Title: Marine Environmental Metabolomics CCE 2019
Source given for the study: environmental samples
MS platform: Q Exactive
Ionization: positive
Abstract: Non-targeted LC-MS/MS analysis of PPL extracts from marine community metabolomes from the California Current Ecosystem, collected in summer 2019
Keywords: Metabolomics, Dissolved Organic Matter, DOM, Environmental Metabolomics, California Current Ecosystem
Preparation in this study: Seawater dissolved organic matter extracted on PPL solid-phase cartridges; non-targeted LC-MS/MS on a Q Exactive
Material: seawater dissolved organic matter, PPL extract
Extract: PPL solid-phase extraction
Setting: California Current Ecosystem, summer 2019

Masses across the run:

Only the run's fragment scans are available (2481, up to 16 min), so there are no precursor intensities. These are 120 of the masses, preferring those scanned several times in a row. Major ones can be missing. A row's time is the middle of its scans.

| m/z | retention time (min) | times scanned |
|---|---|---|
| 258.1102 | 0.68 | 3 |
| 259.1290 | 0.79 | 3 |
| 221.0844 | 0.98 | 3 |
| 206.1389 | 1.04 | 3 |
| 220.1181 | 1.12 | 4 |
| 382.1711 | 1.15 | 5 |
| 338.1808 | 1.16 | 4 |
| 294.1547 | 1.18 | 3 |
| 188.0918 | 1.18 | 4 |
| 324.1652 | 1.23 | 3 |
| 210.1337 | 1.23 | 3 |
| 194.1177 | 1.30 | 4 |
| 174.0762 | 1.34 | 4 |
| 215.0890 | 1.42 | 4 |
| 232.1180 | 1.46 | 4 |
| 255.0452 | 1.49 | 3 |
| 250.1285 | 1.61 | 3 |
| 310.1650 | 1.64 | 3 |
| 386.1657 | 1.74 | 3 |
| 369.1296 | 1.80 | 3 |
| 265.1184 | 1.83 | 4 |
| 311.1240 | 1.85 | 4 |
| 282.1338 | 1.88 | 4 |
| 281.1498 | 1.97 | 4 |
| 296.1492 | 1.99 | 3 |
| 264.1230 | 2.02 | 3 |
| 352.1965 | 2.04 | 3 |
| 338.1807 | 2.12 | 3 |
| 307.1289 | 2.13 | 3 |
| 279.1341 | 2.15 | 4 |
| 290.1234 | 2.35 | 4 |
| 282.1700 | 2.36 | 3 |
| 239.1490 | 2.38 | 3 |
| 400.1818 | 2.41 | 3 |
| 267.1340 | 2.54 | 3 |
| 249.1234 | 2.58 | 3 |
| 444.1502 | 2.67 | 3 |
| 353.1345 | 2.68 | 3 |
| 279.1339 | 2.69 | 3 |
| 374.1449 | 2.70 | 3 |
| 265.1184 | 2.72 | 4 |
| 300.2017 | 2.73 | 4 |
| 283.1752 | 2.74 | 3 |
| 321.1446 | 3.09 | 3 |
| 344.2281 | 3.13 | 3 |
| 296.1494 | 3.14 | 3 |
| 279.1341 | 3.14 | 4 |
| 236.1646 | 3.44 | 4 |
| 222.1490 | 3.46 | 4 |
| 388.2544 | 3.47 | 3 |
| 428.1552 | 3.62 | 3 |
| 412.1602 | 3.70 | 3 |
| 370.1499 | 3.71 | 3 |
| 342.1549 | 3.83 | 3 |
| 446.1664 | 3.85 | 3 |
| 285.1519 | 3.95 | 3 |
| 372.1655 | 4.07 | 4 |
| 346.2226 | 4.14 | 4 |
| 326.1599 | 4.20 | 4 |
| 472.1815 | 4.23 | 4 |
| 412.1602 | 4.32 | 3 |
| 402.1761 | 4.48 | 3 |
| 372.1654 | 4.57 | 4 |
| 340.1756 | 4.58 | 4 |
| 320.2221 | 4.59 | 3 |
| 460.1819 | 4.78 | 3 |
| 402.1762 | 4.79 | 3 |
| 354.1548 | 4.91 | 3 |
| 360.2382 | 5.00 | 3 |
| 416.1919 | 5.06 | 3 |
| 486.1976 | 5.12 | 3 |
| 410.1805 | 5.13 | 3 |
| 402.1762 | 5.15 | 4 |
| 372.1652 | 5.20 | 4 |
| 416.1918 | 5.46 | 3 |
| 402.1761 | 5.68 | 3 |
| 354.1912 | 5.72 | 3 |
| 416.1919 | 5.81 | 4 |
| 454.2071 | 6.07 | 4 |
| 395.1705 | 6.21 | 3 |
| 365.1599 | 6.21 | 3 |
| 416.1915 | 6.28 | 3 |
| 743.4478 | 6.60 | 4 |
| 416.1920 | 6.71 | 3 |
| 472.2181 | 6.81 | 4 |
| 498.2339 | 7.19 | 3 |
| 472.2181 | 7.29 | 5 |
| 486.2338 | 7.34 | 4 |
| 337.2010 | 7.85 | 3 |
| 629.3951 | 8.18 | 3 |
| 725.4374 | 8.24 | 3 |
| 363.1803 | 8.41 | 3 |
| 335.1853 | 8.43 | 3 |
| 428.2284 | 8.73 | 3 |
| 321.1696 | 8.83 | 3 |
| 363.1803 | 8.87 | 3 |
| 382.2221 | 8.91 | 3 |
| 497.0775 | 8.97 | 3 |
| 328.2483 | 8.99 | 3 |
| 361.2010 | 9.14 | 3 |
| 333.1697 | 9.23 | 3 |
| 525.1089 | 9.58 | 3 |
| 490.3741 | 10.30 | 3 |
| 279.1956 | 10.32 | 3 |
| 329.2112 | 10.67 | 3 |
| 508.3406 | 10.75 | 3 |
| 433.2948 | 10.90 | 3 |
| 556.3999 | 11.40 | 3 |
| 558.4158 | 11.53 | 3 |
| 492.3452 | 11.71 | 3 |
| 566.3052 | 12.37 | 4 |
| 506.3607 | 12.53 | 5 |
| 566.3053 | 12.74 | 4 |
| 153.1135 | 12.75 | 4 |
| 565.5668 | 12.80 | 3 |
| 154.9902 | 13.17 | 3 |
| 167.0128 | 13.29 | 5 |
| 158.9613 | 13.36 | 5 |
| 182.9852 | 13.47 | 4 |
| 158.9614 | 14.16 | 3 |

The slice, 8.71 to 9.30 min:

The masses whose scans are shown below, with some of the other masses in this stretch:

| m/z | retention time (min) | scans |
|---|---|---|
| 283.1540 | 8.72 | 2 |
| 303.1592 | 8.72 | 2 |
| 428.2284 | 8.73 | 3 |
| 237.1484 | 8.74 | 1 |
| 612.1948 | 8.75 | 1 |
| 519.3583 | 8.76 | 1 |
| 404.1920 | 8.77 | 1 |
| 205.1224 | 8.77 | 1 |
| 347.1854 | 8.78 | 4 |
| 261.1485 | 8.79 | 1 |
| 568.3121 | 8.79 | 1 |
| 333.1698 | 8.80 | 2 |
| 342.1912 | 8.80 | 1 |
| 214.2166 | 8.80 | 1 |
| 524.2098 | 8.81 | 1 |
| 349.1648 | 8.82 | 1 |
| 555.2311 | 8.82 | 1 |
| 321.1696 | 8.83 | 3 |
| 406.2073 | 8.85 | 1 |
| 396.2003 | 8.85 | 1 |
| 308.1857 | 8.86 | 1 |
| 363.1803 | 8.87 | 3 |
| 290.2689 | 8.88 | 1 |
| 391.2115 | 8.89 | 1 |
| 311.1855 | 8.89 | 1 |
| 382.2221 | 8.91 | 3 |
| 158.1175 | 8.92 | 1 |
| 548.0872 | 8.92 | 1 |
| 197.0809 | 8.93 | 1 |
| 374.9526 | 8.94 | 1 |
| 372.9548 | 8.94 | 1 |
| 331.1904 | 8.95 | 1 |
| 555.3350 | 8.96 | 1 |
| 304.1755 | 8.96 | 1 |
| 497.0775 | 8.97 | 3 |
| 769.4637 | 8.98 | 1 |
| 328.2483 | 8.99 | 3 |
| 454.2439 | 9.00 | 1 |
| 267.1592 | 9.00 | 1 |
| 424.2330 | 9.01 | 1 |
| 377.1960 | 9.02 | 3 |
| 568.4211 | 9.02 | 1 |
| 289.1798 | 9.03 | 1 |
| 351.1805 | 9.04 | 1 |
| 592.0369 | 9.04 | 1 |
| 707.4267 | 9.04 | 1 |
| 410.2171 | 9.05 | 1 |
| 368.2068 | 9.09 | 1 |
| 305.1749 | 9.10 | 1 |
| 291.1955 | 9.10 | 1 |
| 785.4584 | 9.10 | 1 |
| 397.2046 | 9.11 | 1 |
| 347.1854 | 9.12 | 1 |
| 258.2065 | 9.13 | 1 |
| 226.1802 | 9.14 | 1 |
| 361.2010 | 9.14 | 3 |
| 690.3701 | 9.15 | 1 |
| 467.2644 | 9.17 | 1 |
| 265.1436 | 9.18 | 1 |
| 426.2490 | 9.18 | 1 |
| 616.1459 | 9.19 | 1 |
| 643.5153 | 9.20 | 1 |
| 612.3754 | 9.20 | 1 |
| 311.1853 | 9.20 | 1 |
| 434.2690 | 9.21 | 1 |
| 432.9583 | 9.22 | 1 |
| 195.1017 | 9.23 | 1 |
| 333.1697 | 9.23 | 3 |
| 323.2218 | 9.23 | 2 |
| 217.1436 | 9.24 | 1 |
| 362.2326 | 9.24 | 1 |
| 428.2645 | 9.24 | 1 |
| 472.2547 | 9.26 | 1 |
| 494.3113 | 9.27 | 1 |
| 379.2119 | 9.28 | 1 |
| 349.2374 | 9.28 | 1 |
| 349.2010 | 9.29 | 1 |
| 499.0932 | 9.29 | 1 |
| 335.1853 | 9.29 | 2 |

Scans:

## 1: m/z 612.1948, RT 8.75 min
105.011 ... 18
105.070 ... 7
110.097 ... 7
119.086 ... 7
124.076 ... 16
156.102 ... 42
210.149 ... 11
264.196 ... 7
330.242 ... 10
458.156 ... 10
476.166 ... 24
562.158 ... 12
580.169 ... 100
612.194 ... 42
Mass differences fit CH4O to 580.169. Fragments with one fitting formula: 156.102 C8H14NO2+, 124.076 C7H10NO+, 119.086 C9H11+, 110.097 C7H12N+, 105.070 C8H9+.

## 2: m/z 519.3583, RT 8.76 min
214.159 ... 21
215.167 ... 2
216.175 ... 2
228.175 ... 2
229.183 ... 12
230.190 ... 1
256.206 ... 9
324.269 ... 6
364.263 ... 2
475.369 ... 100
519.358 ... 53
Likely formula C33H46N2O3 ([M+H]+, ion C33H47N2O3+).
Assigned peaks: 214.159 C15H20N+ | 229.183 C16H23N+• | 256.206 C18H26N+ | 324.269 C23H34N+ | 475.369 C32H47N2O+ (CO2 lost) | 519.358 precursor

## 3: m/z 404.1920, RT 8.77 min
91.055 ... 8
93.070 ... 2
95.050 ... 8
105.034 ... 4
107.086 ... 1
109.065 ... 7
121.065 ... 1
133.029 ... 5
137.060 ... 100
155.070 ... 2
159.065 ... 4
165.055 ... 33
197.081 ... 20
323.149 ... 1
Tentative composition C18H30NO9+.
Assigned peaks: 91.055 C7H7+ | 95.050 C6H7O+ | 105.034 C7H5O+ | 109.065 C7H9O+ | 133.029 C8H5O2+ | 137.060 C8H9O2+ | 159.065 C7H11O4+ | 165.055 C9H9O3+ | 197.081 C10H13O4+

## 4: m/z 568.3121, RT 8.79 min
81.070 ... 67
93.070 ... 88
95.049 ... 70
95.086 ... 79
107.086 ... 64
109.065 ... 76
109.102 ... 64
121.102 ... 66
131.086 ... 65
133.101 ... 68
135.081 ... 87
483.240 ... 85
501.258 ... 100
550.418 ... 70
Tentative composition C29H46NO10+.
Assigned peaks: 81.070 C6H9+ | 93.070 C7H9+ | 95.049 C6H7O+ | 95.086 C7H11+ | 107.086 C8H11+ | 109.065 C7H9O+ | 109.102 C8H13+ | 121.102 C9H13+ | 131.086 C10H11+ | 133.101 C10H13+ | 135.081 C9H11O+ | 483.240 C28H35O7+ | 501.258 C24H39NO10+•

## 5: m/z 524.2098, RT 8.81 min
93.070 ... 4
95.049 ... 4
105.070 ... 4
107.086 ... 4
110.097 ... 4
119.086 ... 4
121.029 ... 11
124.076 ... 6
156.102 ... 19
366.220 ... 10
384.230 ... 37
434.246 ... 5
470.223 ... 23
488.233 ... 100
Fragments with one fitting formula: 156.102 C8H14NO2+, 124.076 C7H10NO+.

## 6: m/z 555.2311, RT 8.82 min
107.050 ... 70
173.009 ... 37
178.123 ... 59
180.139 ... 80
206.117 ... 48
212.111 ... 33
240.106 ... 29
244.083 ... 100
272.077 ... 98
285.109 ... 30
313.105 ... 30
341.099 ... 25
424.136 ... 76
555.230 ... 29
[M+H]+ of C25H38N4O6S2; a weak lead is CC=C1NC(=O)C2CCSSCCC=CC(CC(=O)NC(C(C)C)C(=O)N2)OC(=O)C(C(C)C)NC1=O or something close to it. Likely class: Peptidomimetics.
Assigned peaks: 107.050 C7H7O+ | 178.123 C11H16NO+ | 180.139 C11H18NO+ | 206.117 C12H16NO2+ | 212.111 C11H18NOS+ | 240.106 C12H18NO2S+ | 272.077 C12H18NO2S2+ | 285.109 C12H17N2O6+ | 424.136 C19H26N3O4S2+ | 555.230 precursor

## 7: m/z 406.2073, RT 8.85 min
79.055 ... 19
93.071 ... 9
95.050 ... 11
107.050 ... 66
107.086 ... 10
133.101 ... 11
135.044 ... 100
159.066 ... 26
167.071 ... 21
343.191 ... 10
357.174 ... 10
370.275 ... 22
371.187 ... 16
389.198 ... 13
Likely formula C18H28O9 ([M+NH4]+, ion C18H32NO9+).
Assigned peaks: 79.055 C6H7+ | 93.071 C7H9+ | 95.050 C6H7O+ | 107.050 C7H7O+ | 107.086 C8H11+ | 133.101 C10H13+ | 135.044 C8H7O2+ | 159.066 C7H11O4+ | 167.071 C9H11O3+

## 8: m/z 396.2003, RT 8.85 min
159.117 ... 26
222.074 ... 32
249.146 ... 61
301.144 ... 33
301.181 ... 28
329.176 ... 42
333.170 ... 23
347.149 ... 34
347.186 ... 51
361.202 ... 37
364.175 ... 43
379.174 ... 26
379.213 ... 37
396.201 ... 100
Mass differences fit NH3 to 379.174, CH4O to 364.175. Fragments with one fitting formula: 159.117 C12H15+.

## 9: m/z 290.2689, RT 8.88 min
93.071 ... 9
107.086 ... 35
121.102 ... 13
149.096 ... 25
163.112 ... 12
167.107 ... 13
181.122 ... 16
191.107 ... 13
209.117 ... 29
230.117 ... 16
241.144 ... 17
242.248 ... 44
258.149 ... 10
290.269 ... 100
Tentative composition C16H36NO3+.

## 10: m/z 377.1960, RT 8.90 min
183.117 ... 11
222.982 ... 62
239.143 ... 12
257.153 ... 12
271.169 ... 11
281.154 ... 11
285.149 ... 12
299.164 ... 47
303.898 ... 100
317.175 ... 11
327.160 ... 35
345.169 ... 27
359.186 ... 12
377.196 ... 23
Likely formula C21H28O6 ([M+H]+, ion C21H29O6+).

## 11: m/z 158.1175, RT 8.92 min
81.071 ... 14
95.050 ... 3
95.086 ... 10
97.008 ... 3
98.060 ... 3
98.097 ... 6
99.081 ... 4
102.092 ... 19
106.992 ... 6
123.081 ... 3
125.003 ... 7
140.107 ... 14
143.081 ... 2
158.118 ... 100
The ion is C8H16NO2+.
Assigned peaks: 81.071 C6H9+ (C2H7NO2 lost) | 95.050 C6H7O+ | 95.086 C7H11+ (CH5NO2 lost) | 98.060 C5H8NO+ (C3H8O lost) | 98.097 C6H12N+ (C2H4O2 lost) | 99.081 C6H11O+ (C2H5NO lost) | 102.092 C5H12NO+ (C3H4O lost) | 123.081 C8H11O+ (H2O + NH3 lost) | 140.107 C8H14NO+ (H2O lost) | 158.118 precursor

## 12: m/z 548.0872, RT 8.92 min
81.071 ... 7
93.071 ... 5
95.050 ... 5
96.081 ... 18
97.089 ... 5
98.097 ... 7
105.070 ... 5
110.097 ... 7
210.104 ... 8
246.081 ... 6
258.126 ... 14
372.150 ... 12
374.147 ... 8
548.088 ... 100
Fragments with one fitting formula: 110.097 C7H12N+, 105.070 C8H9+, 98.097 C6H12N+, 96.081 C6H10N+, 95.050 C6H7O+, 93.071 C7H9+, 81.071 C6H9+.

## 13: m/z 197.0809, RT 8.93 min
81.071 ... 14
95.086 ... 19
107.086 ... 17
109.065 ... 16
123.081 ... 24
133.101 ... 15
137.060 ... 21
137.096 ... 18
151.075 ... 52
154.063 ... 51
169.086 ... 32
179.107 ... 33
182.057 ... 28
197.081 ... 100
Likely formula C10H12O4 ([M+H]+, ion C10H13O4+).
Ranked candidates for C10H12O4 [M+H]+: 2,6-dimethoxy-3,5-dimethylcyclohexa-2,5-diene-1,4-dione, COC1=C(C)C(=O)C(C)=C(OC)C1=O: 0.07 | Aurantiogliocladin, COC1=C(OC)C(=O)C(C)=C(C)C1=O: 0.05 | 4,5-dimethoxy-3,6-dimethylcyclohexa-3,5-diene-1,2-dione, COC1=C(C)C(=O)C(=O)C(C)=C1OC: 0.04 | other: 0.84
Assigned peaks: 81.071 C6H9+ | 95.086 C7H11+ | 107.086 C8H11+ (C2H2O4 lost) | 109.065 C7H9O+ (C3H4O3 lost) | 123.081 C8H11O+ (C2H2O3 lost) | 137.060 C8H9O2+ (C2H4O2 lost) | 151.075 C9H11O2+ (CH2O2 lost) | 154.063 C8H10O3+• | 169.086 C9H13O3+ (CO lost) | 182.057 C9H10O4+• | 197.081 precursor

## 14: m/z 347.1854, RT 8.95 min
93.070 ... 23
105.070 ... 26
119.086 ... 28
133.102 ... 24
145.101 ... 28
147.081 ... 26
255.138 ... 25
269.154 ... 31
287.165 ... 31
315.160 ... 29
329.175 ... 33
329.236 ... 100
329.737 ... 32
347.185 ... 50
The ion is C20H27O5+.
Assigned peaks: 93.070 C7H9+ | 105.070 C8H9+ | 119.086 C9H11+ | 133.102 C10H13+ | 145.101 C11H13+ | 147.081 C10H11O+ | 269.154 C18H21O2+ (C2H6O3 lost) | 287.165 C18H23O3+ (C2H4O2 lost) | 315.160 C19H23O4+ (CH4O lost) | 329.175 C20H25O4+ (H2O lost) | 347.185 precursor

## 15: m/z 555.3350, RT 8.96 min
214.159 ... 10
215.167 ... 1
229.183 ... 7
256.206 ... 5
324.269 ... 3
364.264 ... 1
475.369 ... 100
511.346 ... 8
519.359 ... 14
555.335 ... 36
Formula candidates: C33H48ClN2O3+ 0.09. Mass differences fit HCl to 519.359, HPO3 to 475.369.

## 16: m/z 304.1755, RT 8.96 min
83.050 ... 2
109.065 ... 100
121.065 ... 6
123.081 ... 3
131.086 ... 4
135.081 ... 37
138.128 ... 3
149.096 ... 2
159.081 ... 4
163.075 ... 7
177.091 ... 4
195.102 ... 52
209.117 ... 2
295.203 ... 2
Likely formula C14H22O6 ([M+NH4]+, ion C14H26NO6+).
Assigned peaks: 109.065 C7H9O+ | 121.065 C8H9O+ | 135.081 C9H11O+ | 163.075 C10H11O2+ | 177.091 C11H13O2+ | 195.102 C11H15O3+

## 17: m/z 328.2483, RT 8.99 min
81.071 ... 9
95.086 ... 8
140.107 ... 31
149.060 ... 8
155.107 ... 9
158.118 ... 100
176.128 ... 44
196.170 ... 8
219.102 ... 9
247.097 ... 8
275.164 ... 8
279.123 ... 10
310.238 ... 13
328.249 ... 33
[M+H]+ of C18H33NO4; probably CC(C)CC1NC(=O)CCCCCCCC(C)OC(=O)CC1O or a near isomer.
Assigned peaks: 81.071 C6H9+ | 95.086 C7H11+ | 140.107 C8H14NO+ | 149.060 C9H9O2+ | 155.107 C9H15O2+ | 158.118 C8H16NO2+ | 176.128 C8H18NO3+ | 196.170 C12H22NO+ | 310.238 C18H32NO3+ (H2O lost) | 328.249 precursor

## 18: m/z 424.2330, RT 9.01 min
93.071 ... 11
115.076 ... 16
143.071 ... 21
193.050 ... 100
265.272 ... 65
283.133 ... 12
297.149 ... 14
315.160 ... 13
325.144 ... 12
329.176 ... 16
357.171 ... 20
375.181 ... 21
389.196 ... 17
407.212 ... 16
Likely formula C22H30O7 ([M+NH4]+, ion C22H34NO7+).
Assigned peaks: 93.071 C7H9+ | 115.076 C6H11O2+ | 143.071 C7H11O3+ | 193.050 C10H9O4+ | 297.149 C19H21O3+ | 315.160 C19H23O4+ | 325.144 C20H21O4+ | 329.176 C20H25O4+ | 357.171 C21H25O5+ | 375.181 C21H27O6+ | 389.196 C22H29O6+ (H2O + NH3 lost)

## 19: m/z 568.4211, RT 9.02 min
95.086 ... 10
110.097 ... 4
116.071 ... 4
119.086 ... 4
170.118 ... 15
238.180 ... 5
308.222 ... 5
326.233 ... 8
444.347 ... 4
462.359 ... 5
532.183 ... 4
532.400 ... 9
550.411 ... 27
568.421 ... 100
The ion is C32H58NO7+.
Assigned peaks: 95.086 C7H11+ | 110.097 C7H12N+ | 116.071 C5H10NO2+ | 119.086 C9H11+ | 170.118 C9H16NO2+ | 238.180 C14H24NO2+ | 308.222 C18H30NO3+ | 326.233 C18H32NO4+ | 462.359 C28H48NO4+ | 532.400 C32H54NO5+ (2 H2O lost) | 550.411 C32H56NO6+ (H2O lost) | 568.421 precursor

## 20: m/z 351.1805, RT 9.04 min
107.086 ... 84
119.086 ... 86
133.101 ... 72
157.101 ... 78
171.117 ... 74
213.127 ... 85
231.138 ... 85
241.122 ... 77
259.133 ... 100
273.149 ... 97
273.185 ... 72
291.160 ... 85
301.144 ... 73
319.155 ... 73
Likely formula C19H26O6 ([M+H]+, ion C19H27O6+). This scan alone may not settle the call.
Assigned peaks: 107.086 C8H11+ | 119.086 C9H11+ | 133.101 C10H13+ | 157.101 C12H13+ | 171.117 C13H15+ | 213.127 C15H17O+ | 231.138 C15H19O2+ | 241.122 C16H17O2+ | 259.133 C16H19O3+ (C3H8O3 lost) | 273.149 C17H21O3+ (C2H6O3 lost) | 273.185 C18H25O2+ (CH2O4 lost) | 291.160 C17H23O4+ (C2H4O2 lost) | 301.144 C18H21O4+ | 319.155 C18H23O5+ (CH4O lost)

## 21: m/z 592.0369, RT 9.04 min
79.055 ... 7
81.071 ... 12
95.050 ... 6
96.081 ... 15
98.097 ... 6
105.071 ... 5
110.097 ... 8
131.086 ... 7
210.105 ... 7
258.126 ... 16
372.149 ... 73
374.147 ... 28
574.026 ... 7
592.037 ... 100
Fragments with one fitting formula: 131.086 C10H11+, 110.097 C7H12N+, 105.071 C8H9+, 98.097 C6H12N+, 96.081 C6H10N+, 95.050 C6H7O+, 81.071 C6H9+, 79.055 C6H7+.

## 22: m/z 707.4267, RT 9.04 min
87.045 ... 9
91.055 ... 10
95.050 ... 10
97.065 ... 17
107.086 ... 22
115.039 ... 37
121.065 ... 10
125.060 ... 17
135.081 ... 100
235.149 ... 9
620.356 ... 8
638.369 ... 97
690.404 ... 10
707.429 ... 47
Formula candidates: C41H59N2O8+ 0.57. The first would be C41H58N2O8 as [M+H]+. Under C41H59N2O8+: fragment formulas: 690.404 C41H56NO8+, 638.369 C37H52NO8+, 235.149 C18H19+, 135.081 C9H11O+, 125.060 C7H9O2+, 121.065 C8H9O+, 115.039 C5H7O3+, 107.086 C8H11+, 97.065 C6H9O+, 95.050 C6H7O+, 91.055 C7H7+, 87.045 C4H7O2+.

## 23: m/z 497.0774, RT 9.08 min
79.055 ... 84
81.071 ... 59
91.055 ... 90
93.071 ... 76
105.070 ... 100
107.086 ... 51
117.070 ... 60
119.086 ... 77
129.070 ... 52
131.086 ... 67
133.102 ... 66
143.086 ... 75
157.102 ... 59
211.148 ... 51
Formula candidates: C17H21O17+ 0.87. Under C17H21O17+: peaks explained: 157.102 C12H13+, 143.086 C11H11+, 133.102 C10H13+, 131.086 C10H11+, 129.070 C10H9+, 119.086 C9H11+, 117.070 C9H9+, 107.086 C8H11+, 105.070 C8H9+, 93.071 C7H9+, 91.055 C7H7+, 81.071 C6H9+, 79.055 C6H7+.

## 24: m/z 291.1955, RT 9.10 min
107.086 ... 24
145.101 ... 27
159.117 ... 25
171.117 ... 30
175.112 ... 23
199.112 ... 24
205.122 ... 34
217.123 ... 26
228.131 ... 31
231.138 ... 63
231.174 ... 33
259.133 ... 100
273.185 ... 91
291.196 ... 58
Likely formula C18H26O3 ([M+H]+, ion C18H27O3+).
Ranked candidates for C18H26O3 [M+H]+: Ecklonialactone A, CCC1OC(=O)CCCCC=CCC=CC2C1CC1OC12: 0.31 | 12-[(Z)-hept-4-enoyl]-1-oxacyclododeca-7,10-dien-2-one, CCC=CCCC(=O)C1C=CCC=CCCCCC(=O)O1: 0.05 | other: 0.64
Assigned peaks: 107.086 C8H11+ | 145.101 C11H13+ | 159.117 C12H15+ | 171.117 C13H15+ | 175.112 C12H15O+ | 205.122 C13H17O2+ (C5H10O lost) | 217.123 C14H17O2+ (C4H10O lost) | 231.138 C15H19O2+ (C3H8O lost) | 273.185 C18H25O2+ (H2O lost) | 291.196 precursor

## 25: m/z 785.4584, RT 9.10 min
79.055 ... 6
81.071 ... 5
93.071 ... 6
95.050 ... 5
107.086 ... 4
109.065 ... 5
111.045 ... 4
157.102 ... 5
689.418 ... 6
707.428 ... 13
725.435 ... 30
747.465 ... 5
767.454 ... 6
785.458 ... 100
Fragments with one fitting formula: 109.065 C7H9O+, 107.086 C8H11+, 93.071 C7H9+, 79.055 C6H7+.

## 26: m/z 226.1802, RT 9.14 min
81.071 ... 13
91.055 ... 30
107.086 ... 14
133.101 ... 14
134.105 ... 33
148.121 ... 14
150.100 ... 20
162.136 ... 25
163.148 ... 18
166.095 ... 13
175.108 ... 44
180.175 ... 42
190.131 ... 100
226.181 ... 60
Likely formula C13H23NO2 ([M+H]+, ion C13H24NO2+).

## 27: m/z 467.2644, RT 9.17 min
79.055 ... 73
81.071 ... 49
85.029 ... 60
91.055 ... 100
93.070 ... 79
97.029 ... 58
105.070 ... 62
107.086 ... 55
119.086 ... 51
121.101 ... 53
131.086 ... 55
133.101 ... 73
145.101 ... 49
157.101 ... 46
C25H39O8+ fits the precursor's mass; [M+H]+ of C25H38O8. Structure not assigned.
Assigned peaks: 79.055 C6H7+ | 81.071 C6H9+ | 85.029 C4H5O2+ | 91.055 C7H7+ | 93.070 C7H9+ | 97.029 C5H5O2+ | 105.070 C8H9+ | 107.086 C8H11+ | 119.086 C9H11+ | 121.101 C9H13+ | 131.086 C10H11+ | 133.101 C10H13+ | 145.101 C11H13+ | 157.101 C12H13+

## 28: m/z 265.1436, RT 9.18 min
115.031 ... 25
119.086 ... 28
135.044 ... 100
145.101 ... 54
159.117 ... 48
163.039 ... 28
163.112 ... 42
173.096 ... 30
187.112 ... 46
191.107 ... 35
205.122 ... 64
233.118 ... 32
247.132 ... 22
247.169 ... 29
The ion is C15H21O4+.
Assigned peaks: 119.086 C9H11+ | 135.044 C8H7O2+ | 145.101 C11H13+ | 159.117 C12H15+ | 163.039 C9H7O3+ | 163.112 C11H15O+ | 173.096 C12H13O+ (C3H8O3 lost) | 187.112 C13H15O+ (C2H6O3 lost) | 191.107 C12H15O2+ (C3H6O2 lost) | 205.122 C13H17O2+ (C2H4O2 lost) | 233.118 C14H17O3+ (CH4O lost)

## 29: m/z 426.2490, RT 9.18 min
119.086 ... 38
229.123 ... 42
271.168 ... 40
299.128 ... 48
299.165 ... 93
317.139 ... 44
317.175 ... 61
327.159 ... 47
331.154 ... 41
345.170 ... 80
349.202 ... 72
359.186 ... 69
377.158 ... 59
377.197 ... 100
Likely formula C22H32O7 ([M+NH4]+, ion C22H36NO7+).
Assigned peaks: 119.086 C9H11+ | 229.123 C15H17O2+ | 299.165 C19H23O3+ | 317.175 C19H25O4+ | 327.159 C20H23O4+ | 345.170 C20H25O5+ | 349.202 C20H29O5+ (C2H7NO2 lost) | 359.186 C21H27O5+ | 377.197 C21H29O6+

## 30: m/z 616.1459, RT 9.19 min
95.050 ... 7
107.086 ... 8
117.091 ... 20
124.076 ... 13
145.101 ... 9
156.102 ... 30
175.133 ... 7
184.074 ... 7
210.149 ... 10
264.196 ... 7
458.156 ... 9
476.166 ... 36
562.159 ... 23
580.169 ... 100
Fragments with one fitting formula: 156.102 C8H14NO2+, 145.101 C11H13+, 124.076 C7H10NO+, 117.091 C6H13O2+, 107.086 C8H11+, 95.050 C6H7O+.

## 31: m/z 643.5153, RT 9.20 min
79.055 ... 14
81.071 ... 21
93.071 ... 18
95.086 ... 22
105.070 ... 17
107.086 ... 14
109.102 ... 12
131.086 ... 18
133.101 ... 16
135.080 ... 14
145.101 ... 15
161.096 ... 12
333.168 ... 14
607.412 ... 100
Fragments with one fitting formula: 145.101 C11H13+, 133.101 C10H13+, 131.086 C10H11+, 109.102 C8H13+, 107.086 C8H11+, 105.070 C8H9+, 95.086 C7H11+, 93.071 C7H9+, 81.071 C6H9+, 79.055 C6H7+.

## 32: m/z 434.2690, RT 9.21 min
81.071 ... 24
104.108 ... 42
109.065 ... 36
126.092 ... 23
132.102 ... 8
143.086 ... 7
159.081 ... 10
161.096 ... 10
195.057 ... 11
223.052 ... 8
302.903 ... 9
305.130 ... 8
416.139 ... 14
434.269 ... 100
Fragments with one fitting formula: 143.086 C11H11+, 132.102 C6H14NO2+, 126.092 C7H12NO+, 109.065 C7H9O+, 104.108 C5H14NO+, 81.071 C6H9+. Commonly read as 104.108 (choline), though other structures fit.

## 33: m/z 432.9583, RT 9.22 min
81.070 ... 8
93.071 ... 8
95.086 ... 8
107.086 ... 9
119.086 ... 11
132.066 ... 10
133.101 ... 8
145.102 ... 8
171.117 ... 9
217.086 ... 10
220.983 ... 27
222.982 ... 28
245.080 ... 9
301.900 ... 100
Fragments with one fitting formula: 171.117 C13H15+, 145.102 C11H13+, 133.101 C10H13+, 132.066 C5H10NO3+, 119.086 C9H11+, 107.086 C8H11+, 95.086 C7H11+, 93.071 C7H9+, 81.070 C6H9+.

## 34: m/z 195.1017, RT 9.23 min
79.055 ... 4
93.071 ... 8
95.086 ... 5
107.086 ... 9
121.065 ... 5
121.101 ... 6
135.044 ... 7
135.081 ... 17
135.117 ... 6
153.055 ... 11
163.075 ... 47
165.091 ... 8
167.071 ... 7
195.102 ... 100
The ion is C11H15O3+.
Assigned peaks: 79.055 C6H7+ | 93.071 C7H9+ | 95.086 C7H11+ | 107.086 C8H11+ (C3H4O3 lost) | 121.065 C8H9O+ (C3H6O2 lost) | 121.101 C9H13+ (C2H2O3 lost) | 135.044 C8H7O2+ (C3H8O lost) | 135.081 C9H11O+ (C2H4O2 lost) | 153.055 C8H9O3+ (C3H6 lost) | 163.075 C10H11O2+ (CH4O lost) | 165.091 C10H13O2+ (CH2O lost) | 167.071 C9H11O3+ (C2H4 lost) | 195.102 precursor

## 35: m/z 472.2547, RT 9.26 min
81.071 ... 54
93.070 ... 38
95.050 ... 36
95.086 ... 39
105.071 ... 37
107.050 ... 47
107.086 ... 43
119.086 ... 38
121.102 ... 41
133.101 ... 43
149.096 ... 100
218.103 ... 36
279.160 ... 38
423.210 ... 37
The ion is C23H38NO9+.
Assigned peaks: 81.071 C6H9+ | 93.070 C7H9+ | 95.050 C6H7O+ | 95.086 C7H11+ | 105.071 C8H9+ | 107.050 C7H7O+ | 107.086 C8H11+ | 119.086 C9H11+ | 121.102 C9H13+ | 133.101 C10H13+ | 149.096 C10H13O+ | 218.103 C9H16NO5+ | 279.160 C16H23O4+

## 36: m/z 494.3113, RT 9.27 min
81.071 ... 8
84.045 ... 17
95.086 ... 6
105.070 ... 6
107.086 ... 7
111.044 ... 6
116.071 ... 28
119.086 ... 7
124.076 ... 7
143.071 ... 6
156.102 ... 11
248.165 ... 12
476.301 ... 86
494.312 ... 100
The ion is C27H44NO7+.
Assigned peaks: 81.071 C6H9+ | 84.045 C4H6NO+ | 95.086 C7H11+ | 105.070 C8H9+ | 107.086 C8H11+ | 111.044 C6H7O2+ | 116.071 C5H10NO2+ | 119.086 C9H11+ | 124.076 C7H10NO+ | 143.071 C7H11O3+ | 156.102 C8H14NO2+ | 248.165 C15H22NO2+ | 476.301 C27H42NO6+ (H2O lost) | 494.312 precursor

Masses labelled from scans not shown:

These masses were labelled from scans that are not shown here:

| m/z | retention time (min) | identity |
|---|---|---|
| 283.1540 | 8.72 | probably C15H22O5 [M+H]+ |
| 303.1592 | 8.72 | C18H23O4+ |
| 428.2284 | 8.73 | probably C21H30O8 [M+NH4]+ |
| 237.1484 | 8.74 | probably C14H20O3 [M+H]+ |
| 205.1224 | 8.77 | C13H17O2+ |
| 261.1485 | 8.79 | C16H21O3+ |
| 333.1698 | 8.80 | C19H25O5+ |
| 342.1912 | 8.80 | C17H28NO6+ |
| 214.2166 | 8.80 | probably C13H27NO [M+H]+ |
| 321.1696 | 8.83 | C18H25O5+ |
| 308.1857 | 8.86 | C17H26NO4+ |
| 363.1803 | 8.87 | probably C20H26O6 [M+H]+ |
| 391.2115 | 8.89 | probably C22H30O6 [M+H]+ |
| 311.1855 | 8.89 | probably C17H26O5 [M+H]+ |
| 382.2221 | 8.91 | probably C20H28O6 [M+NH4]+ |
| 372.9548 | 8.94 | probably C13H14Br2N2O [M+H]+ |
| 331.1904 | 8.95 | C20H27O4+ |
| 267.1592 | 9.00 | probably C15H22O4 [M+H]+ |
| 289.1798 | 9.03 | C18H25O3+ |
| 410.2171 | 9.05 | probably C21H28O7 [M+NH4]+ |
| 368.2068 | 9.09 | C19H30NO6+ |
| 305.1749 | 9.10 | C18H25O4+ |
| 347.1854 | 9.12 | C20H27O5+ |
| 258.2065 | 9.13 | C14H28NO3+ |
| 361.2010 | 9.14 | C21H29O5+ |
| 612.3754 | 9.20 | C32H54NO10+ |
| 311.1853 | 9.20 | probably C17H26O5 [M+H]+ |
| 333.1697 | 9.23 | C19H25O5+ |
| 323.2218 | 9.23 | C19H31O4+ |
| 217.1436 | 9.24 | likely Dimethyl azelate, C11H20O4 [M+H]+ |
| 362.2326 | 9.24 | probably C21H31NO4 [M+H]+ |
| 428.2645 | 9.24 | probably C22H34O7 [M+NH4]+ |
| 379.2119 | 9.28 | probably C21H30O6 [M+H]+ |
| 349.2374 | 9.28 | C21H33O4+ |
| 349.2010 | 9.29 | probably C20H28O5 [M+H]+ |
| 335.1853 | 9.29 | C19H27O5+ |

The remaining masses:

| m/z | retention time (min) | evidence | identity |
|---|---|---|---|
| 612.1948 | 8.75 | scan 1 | unknown |
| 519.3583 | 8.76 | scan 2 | probably C33H46N2O3 [M+H]+ |
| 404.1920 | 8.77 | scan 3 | tentatively C18H30NO9+ |
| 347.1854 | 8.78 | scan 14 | C20H27O5+ |
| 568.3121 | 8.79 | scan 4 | tentatively C29H46NO10+ |
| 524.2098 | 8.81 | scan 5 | unknown |
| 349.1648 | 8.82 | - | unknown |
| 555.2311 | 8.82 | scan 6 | tentatively CC=C1NC(=O)C2CCSSCCC=CC(CC(=O)NC(C(C)C)C(=O)N2)OC(=O)C(C(C)C)NC1=O or an isomer, C25H38N4O6S2 [M+H]+ |
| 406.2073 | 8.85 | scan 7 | probably C18H28O9 [M+NH4]+ |
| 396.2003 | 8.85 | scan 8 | unknown |
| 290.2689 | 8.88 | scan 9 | tentatively C16H36NO3+ |
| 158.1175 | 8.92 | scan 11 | C8H16NO2+ |
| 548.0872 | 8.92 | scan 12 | unknown |
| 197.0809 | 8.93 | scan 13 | probably C10H12O4 [M+H]+ |
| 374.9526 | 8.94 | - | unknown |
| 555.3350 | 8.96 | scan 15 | unknown |
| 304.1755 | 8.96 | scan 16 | probably C14H22O6 [M+NH4]+ |
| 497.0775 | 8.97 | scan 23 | unknown |
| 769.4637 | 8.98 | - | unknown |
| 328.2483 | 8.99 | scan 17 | likely CC(C)CC1NC(=O)CCCCCCCC(C)OC(=O)CC1O or an isomer, C18H33NO4 [M+H]+ |
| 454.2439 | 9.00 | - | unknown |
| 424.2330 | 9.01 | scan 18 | probably C22H30O7 [M+NH4]+ |
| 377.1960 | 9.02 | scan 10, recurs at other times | probably C21H28O6 [M+H]+ (perhaps background, or a peak's tail) |
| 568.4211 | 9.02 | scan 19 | C32H58NO7+ |
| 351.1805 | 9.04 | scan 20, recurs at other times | probably C19H26O6 [M+H]+ (perhaps background, or a peak's tail) |
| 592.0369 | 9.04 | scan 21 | unknown |
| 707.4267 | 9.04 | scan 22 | unknown |
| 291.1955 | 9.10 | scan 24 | probably C18H26O3 [M+H]+ |
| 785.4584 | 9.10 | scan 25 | unknown |
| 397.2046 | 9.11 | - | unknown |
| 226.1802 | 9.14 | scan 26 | probably C13H23NO2 [M+H]+ |
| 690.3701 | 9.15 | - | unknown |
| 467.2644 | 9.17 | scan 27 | probably C25H38O8 [M+H]+ |
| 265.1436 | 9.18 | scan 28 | C15H21O4+ |
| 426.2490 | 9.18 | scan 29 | probably C22H32O7 [M+NH4]+ |
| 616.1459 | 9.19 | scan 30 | unknown |
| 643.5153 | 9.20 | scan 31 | unknown |
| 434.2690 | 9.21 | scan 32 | unknown |
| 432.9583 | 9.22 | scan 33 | unknown |
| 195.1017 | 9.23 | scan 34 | C11H15O3+ |
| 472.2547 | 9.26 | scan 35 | C23H38NO9+ |
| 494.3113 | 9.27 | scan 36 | C27H44NO7+ |
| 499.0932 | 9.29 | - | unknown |